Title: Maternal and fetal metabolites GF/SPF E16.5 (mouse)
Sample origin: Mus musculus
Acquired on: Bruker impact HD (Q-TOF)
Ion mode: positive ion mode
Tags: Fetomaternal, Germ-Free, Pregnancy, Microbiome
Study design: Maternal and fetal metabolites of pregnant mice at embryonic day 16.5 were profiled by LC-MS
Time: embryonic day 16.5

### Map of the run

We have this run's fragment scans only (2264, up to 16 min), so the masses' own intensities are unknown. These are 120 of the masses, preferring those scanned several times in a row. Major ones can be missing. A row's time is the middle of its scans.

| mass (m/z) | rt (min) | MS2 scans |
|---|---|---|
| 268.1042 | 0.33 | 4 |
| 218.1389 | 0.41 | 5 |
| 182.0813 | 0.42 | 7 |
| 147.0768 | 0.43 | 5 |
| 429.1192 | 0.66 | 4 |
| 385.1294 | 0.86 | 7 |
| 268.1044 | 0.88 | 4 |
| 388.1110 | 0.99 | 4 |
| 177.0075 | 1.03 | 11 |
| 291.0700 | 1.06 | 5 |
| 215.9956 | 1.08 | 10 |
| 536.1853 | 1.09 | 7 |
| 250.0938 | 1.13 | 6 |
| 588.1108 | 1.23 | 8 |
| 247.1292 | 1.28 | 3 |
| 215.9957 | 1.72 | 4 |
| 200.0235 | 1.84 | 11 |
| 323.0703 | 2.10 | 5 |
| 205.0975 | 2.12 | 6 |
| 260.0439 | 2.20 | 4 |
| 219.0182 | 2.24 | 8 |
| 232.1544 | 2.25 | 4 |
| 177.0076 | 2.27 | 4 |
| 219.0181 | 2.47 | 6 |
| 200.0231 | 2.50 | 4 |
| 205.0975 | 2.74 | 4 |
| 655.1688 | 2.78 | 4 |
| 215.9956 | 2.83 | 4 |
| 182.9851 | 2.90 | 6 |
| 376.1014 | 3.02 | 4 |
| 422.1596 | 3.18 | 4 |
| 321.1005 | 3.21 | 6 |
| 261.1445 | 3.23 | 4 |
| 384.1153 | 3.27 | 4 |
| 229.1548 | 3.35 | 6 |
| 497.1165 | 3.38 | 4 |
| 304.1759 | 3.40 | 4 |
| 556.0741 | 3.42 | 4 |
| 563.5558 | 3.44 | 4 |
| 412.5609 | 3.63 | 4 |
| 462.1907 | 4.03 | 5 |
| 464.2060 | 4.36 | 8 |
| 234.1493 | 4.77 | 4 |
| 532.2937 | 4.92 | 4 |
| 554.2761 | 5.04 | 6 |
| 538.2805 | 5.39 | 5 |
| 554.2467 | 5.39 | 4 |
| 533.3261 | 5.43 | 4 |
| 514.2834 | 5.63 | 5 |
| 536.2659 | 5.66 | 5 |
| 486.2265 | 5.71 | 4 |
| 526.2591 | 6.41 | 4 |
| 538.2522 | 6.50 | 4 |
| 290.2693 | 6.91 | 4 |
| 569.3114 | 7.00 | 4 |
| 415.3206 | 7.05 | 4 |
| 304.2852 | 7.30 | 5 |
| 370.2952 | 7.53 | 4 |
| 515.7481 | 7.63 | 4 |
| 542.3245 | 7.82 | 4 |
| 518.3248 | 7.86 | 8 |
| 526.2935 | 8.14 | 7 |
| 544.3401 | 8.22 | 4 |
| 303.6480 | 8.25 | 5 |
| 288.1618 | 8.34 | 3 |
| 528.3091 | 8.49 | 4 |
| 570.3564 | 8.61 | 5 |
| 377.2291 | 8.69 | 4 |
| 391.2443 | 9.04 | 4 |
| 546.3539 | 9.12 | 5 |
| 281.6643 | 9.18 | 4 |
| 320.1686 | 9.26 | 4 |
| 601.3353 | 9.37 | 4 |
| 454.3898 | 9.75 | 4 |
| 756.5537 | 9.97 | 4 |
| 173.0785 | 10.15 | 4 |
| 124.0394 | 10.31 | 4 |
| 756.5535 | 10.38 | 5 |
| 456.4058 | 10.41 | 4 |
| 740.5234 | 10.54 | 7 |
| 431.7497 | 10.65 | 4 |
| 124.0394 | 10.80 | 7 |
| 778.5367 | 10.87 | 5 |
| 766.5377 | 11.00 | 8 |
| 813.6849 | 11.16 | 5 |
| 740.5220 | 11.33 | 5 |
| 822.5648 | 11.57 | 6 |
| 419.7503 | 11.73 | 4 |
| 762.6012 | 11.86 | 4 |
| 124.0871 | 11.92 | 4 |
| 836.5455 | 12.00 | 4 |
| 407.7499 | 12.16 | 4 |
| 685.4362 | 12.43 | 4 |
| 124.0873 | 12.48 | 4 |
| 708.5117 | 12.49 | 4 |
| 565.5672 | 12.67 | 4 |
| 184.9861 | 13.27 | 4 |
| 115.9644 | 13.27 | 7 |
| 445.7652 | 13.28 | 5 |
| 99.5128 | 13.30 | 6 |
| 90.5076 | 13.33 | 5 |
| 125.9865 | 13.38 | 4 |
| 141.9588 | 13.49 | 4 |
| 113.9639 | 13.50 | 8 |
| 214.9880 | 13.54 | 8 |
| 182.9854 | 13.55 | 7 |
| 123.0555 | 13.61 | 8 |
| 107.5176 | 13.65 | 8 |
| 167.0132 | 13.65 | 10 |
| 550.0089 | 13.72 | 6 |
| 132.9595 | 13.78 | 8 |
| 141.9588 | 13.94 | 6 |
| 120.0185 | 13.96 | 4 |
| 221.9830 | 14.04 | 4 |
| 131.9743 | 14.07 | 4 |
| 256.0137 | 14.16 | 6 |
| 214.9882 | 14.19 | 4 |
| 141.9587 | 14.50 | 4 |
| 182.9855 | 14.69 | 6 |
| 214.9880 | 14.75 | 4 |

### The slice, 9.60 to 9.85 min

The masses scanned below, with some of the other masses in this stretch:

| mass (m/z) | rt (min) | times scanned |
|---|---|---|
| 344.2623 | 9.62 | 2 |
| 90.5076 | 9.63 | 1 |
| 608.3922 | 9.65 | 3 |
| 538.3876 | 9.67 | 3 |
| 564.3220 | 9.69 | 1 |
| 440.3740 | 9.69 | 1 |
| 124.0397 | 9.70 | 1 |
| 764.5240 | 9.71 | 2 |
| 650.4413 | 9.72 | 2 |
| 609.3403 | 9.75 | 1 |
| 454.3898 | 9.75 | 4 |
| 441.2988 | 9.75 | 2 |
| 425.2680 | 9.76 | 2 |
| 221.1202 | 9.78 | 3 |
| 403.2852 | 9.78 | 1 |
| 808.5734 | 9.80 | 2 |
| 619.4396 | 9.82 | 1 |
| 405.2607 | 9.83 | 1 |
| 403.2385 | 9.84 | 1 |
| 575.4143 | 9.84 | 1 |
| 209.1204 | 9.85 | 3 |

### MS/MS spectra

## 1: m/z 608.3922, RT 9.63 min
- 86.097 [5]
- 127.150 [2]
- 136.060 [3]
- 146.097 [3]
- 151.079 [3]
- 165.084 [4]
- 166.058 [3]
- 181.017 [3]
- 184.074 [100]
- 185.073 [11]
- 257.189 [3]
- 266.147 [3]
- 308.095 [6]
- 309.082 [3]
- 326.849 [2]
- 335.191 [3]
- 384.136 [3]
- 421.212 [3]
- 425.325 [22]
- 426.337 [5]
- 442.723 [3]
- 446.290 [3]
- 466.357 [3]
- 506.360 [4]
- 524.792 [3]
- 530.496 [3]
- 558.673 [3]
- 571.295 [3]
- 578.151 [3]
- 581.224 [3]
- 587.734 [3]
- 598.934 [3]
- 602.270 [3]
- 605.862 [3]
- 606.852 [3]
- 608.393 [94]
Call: A weak lead: PC 22:1;O, C30H58NO9P, [M+H]+. (p = 0.55).
Annotated peaks: 86.097 C5H12N+; 184.074 C5H15NO4P+; 425.325 C25H45O5+; 426.337 C28H44NO2+; 608.393 C30H59NO9P+ (precursor)

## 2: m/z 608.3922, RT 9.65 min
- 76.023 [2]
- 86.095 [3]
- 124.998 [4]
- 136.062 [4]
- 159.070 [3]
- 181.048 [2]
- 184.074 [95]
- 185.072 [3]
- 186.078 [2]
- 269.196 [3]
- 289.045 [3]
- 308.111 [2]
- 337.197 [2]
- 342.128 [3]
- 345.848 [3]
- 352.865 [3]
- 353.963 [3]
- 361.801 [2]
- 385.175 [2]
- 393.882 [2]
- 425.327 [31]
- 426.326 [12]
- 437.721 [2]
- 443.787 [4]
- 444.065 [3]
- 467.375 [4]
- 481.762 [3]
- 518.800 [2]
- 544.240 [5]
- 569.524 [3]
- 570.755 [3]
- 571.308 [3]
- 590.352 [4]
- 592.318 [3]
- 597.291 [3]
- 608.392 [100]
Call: A weak lead: PC 22:1;O, C30H58NO9P, [M+H]+. A better scan would help confirm this. (p = 0.69).
Annotated peaks: 184.074 C5H15NO4P+; 425.327 C25H45O5+; 608.392 C30H59NO9P+ (precursor)

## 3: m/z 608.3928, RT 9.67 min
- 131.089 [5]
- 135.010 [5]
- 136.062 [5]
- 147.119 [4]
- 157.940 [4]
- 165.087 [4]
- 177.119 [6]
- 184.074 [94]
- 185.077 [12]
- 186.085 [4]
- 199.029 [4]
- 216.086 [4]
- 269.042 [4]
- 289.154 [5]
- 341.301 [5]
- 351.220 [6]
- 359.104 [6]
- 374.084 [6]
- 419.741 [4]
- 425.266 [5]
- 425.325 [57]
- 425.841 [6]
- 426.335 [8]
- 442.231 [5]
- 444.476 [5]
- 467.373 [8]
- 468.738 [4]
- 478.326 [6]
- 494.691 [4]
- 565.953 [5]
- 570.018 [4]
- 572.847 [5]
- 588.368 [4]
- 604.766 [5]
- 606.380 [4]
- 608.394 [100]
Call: Ion formula probably C30H59NO9P+. (p = 0.76). Likely class: Glycerophospholipids.
Annotated peaks: 184.074 C5H15NO4P+; 216.086 C9H14NO5+; 269.042 C8H14O8P+; 425.266 C20H42O7P+; 425.325 C25H45O5+; 467.373 C28H51O5+; 608.394 C30H59NO9P+ (precursor)

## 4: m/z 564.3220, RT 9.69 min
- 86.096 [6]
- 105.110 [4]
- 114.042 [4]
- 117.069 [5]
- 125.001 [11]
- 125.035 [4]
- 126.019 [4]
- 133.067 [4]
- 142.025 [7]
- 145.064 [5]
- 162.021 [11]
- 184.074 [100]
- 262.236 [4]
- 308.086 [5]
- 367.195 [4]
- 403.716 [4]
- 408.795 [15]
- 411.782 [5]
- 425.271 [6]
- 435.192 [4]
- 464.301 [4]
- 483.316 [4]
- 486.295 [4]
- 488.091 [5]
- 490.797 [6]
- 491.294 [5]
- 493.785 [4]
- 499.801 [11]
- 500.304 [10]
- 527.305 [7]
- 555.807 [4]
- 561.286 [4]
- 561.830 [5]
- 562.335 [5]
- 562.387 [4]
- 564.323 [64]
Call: Precursor loses CH2O2 + H2O to 500.304. By mass alone: 86.096 C5H12N+.

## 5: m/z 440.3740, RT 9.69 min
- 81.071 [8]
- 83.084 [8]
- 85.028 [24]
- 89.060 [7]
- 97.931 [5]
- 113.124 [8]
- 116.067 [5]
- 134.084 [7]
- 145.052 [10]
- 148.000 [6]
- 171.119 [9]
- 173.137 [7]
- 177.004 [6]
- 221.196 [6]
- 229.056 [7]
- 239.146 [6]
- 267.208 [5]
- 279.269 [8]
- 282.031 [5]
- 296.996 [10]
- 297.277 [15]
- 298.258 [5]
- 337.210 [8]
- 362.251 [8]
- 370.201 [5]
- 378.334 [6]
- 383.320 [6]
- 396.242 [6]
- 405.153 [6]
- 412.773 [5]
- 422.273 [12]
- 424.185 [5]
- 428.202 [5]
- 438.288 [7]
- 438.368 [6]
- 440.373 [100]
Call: Ion formula probably C26H50NO4+.

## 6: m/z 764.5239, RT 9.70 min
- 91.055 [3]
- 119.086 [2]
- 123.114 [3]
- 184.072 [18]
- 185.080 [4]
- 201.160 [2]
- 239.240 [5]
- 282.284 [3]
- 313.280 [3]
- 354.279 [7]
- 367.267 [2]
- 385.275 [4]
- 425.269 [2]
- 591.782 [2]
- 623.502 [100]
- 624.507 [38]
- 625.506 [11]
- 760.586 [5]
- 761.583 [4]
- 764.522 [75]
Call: The ion is C43H75NO8P+.

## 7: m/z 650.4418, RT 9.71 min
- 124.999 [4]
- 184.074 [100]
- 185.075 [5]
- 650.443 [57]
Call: A weak lead: PC 25:1;O, C33H64NO9P, [M+H]+. (p = 0.54).
Annotated peaks: 184.074 C5H15NO4P+; 650.443 C33H65NO9P+ (precursor)

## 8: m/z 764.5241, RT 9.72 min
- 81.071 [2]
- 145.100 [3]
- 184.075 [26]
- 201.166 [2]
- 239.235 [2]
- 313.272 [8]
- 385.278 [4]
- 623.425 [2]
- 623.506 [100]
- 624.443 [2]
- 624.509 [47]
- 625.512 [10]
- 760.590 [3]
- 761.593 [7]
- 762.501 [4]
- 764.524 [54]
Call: Ion formula probably C43H75NO8P+. This spectrum alone may not be enough to confirm it. (p = 0.62).
Annotated peaks: 623.506 C41H67O4+; 764.524 C43H75NO8P+ (precursor)

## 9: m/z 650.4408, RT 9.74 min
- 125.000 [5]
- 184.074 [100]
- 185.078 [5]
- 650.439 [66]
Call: A weak lead: PC 25:1;O, C33H64NO9P, [M+H]+. (p = 0.54).
Annotated peaks: 125.000 C2H6O4P+; 184.074 C5H15NO4P+; 650.439 C33H65NO9P+ (precursor)

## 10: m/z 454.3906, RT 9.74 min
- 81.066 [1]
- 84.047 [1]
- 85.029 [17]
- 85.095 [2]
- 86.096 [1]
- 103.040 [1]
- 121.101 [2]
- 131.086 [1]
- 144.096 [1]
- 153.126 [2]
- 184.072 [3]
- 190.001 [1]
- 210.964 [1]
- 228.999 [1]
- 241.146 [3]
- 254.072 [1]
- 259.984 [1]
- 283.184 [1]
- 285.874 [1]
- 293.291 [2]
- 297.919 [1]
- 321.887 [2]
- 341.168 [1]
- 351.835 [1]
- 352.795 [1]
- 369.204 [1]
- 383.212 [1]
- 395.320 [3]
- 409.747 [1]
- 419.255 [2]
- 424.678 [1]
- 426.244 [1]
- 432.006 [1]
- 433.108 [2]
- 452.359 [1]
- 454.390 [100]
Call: Ion formula probably C27H52NO4+. A better scan would help confirm this. (p = 0.79).
Annotated peaks: 85.029 C4H5O2+; 86.096 C5H12N+; 103.040 C4H7O3+; 121.101 C9H13+; 131.086 C10H11+; 153.126 C10H17O+; 454.390 C27H52NO4+ (precursor)

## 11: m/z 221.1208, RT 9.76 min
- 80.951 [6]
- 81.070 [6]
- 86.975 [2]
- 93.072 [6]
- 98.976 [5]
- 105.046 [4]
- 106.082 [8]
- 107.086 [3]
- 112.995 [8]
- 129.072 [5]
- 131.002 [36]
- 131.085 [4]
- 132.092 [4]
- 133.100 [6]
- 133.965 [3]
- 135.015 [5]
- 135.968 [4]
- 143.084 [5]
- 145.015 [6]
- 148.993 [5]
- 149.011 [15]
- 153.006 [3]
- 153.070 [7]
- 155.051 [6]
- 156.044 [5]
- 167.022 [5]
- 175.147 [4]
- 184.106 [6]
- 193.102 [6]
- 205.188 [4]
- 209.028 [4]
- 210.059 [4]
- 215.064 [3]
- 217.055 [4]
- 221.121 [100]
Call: Unknown.

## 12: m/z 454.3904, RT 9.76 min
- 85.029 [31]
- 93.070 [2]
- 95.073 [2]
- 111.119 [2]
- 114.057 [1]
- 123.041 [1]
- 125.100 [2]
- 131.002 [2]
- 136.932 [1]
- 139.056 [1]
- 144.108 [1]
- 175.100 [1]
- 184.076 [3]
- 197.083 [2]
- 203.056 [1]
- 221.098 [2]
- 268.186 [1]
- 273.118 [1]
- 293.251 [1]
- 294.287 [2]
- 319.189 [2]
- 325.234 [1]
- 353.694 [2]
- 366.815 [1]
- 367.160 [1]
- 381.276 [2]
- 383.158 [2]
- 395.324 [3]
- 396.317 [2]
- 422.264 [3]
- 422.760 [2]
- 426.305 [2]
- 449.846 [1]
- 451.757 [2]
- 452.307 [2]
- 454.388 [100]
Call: Ion formula probably C27H52NO4+. (p = 0.80).
Annotated peaks: 85.029 C4H5O2+; 93.070 C7H9+; 454.388 C27H52NO4+ (precursor)

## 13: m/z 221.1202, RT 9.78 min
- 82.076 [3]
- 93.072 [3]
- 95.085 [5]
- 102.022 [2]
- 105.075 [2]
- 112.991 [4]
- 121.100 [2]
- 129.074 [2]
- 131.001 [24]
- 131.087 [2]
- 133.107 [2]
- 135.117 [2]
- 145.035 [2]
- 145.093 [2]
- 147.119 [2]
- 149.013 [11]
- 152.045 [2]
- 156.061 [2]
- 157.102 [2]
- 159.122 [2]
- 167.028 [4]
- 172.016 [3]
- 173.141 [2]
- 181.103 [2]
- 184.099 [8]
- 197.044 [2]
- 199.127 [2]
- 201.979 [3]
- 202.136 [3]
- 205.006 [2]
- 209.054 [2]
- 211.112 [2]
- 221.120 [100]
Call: No annotation.

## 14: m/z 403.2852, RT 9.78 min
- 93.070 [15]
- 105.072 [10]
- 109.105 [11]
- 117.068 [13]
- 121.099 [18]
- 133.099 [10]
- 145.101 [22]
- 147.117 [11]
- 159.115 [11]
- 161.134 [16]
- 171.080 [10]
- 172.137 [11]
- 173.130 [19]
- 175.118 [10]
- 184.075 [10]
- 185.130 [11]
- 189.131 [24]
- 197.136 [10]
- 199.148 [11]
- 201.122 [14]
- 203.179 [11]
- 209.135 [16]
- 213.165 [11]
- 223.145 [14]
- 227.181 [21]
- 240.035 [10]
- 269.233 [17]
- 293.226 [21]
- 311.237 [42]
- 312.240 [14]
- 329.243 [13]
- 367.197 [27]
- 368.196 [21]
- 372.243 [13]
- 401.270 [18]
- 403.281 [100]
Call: Precursor loses CH5N to 372.243. By mass alone: 147.117 C11H15+, 145.101 C11H13+, 93.070 C7H9+.

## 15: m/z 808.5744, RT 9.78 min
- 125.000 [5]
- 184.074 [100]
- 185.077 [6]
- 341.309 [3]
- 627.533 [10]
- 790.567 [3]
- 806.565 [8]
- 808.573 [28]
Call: Ion formula probably C42H83NO11P+. A better scan would help confirm this. (p = 0.72).
Annotated peaks: 125.000 C2H6O4P+; 184.074 C5H15NO4P+; 627.533 C41H71O4+; 808.573 C42H83NO11P+ (precursor)

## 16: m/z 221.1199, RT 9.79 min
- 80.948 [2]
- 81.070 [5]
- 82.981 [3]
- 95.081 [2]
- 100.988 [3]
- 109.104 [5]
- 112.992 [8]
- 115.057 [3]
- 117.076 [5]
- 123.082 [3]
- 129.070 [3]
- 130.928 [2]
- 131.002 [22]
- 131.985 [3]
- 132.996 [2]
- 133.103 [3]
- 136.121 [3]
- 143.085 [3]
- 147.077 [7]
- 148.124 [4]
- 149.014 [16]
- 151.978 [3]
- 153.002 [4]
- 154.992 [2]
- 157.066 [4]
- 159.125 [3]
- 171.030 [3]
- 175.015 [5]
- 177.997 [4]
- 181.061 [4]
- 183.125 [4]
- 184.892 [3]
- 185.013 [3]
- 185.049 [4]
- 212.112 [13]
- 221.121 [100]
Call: No annotation.

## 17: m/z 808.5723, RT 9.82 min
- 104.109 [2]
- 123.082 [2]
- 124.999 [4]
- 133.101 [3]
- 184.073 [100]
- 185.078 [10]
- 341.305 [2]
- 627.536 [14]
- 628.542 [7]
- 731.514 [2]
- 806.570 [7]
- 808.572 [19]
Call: C42H83NO11P+; most likely C42H82NO11P as [M+H]+. No structure assigned. A better scan would help confirm this. (p = 0.78).
Annotated peaks: 184.073 C5H15NO4P+; 627.536 C41H71O4+; 628.542 C37H75NO4P+; 808.572 C42H83NO11P+ (precursor)

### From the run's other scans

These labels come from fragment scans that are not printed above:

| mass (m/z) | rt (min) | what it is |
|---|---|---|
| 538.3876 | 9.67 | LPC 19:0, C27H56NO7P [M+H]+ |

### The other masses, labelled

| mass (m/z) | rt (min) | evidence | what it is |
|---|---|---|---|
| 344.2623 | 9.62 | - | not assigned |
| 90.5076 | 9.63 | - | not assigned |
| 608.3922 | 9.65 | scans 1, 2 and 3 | tentatively PC 22:1;O, C30H58NO9P [M+H]+ |
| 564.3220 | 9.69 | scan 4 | not assigned |
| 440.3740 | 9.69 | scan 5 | tentatively C26H50NO4+ |
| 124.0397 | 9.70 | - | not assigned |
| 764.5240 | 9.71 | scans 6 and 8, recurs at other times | probably C43H75NO8P+ (perhaps background, or a peak's tail) |
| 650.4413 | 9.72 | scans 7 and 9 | tentatively PC 25:1;O, C33H64NO9P [M+H]+ |
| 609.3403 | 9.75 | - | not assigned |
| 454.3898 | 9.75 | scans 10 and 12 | tentatively C27H52NO4+ |
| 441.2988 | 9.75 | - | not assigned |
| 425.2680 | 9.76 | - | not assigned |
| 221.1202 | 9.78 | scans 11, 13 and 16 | not assigned |
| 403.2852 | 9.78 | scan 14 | not assigned |
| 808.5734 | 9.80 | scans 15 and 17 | probably C42H82NO11P [M+H]+ |
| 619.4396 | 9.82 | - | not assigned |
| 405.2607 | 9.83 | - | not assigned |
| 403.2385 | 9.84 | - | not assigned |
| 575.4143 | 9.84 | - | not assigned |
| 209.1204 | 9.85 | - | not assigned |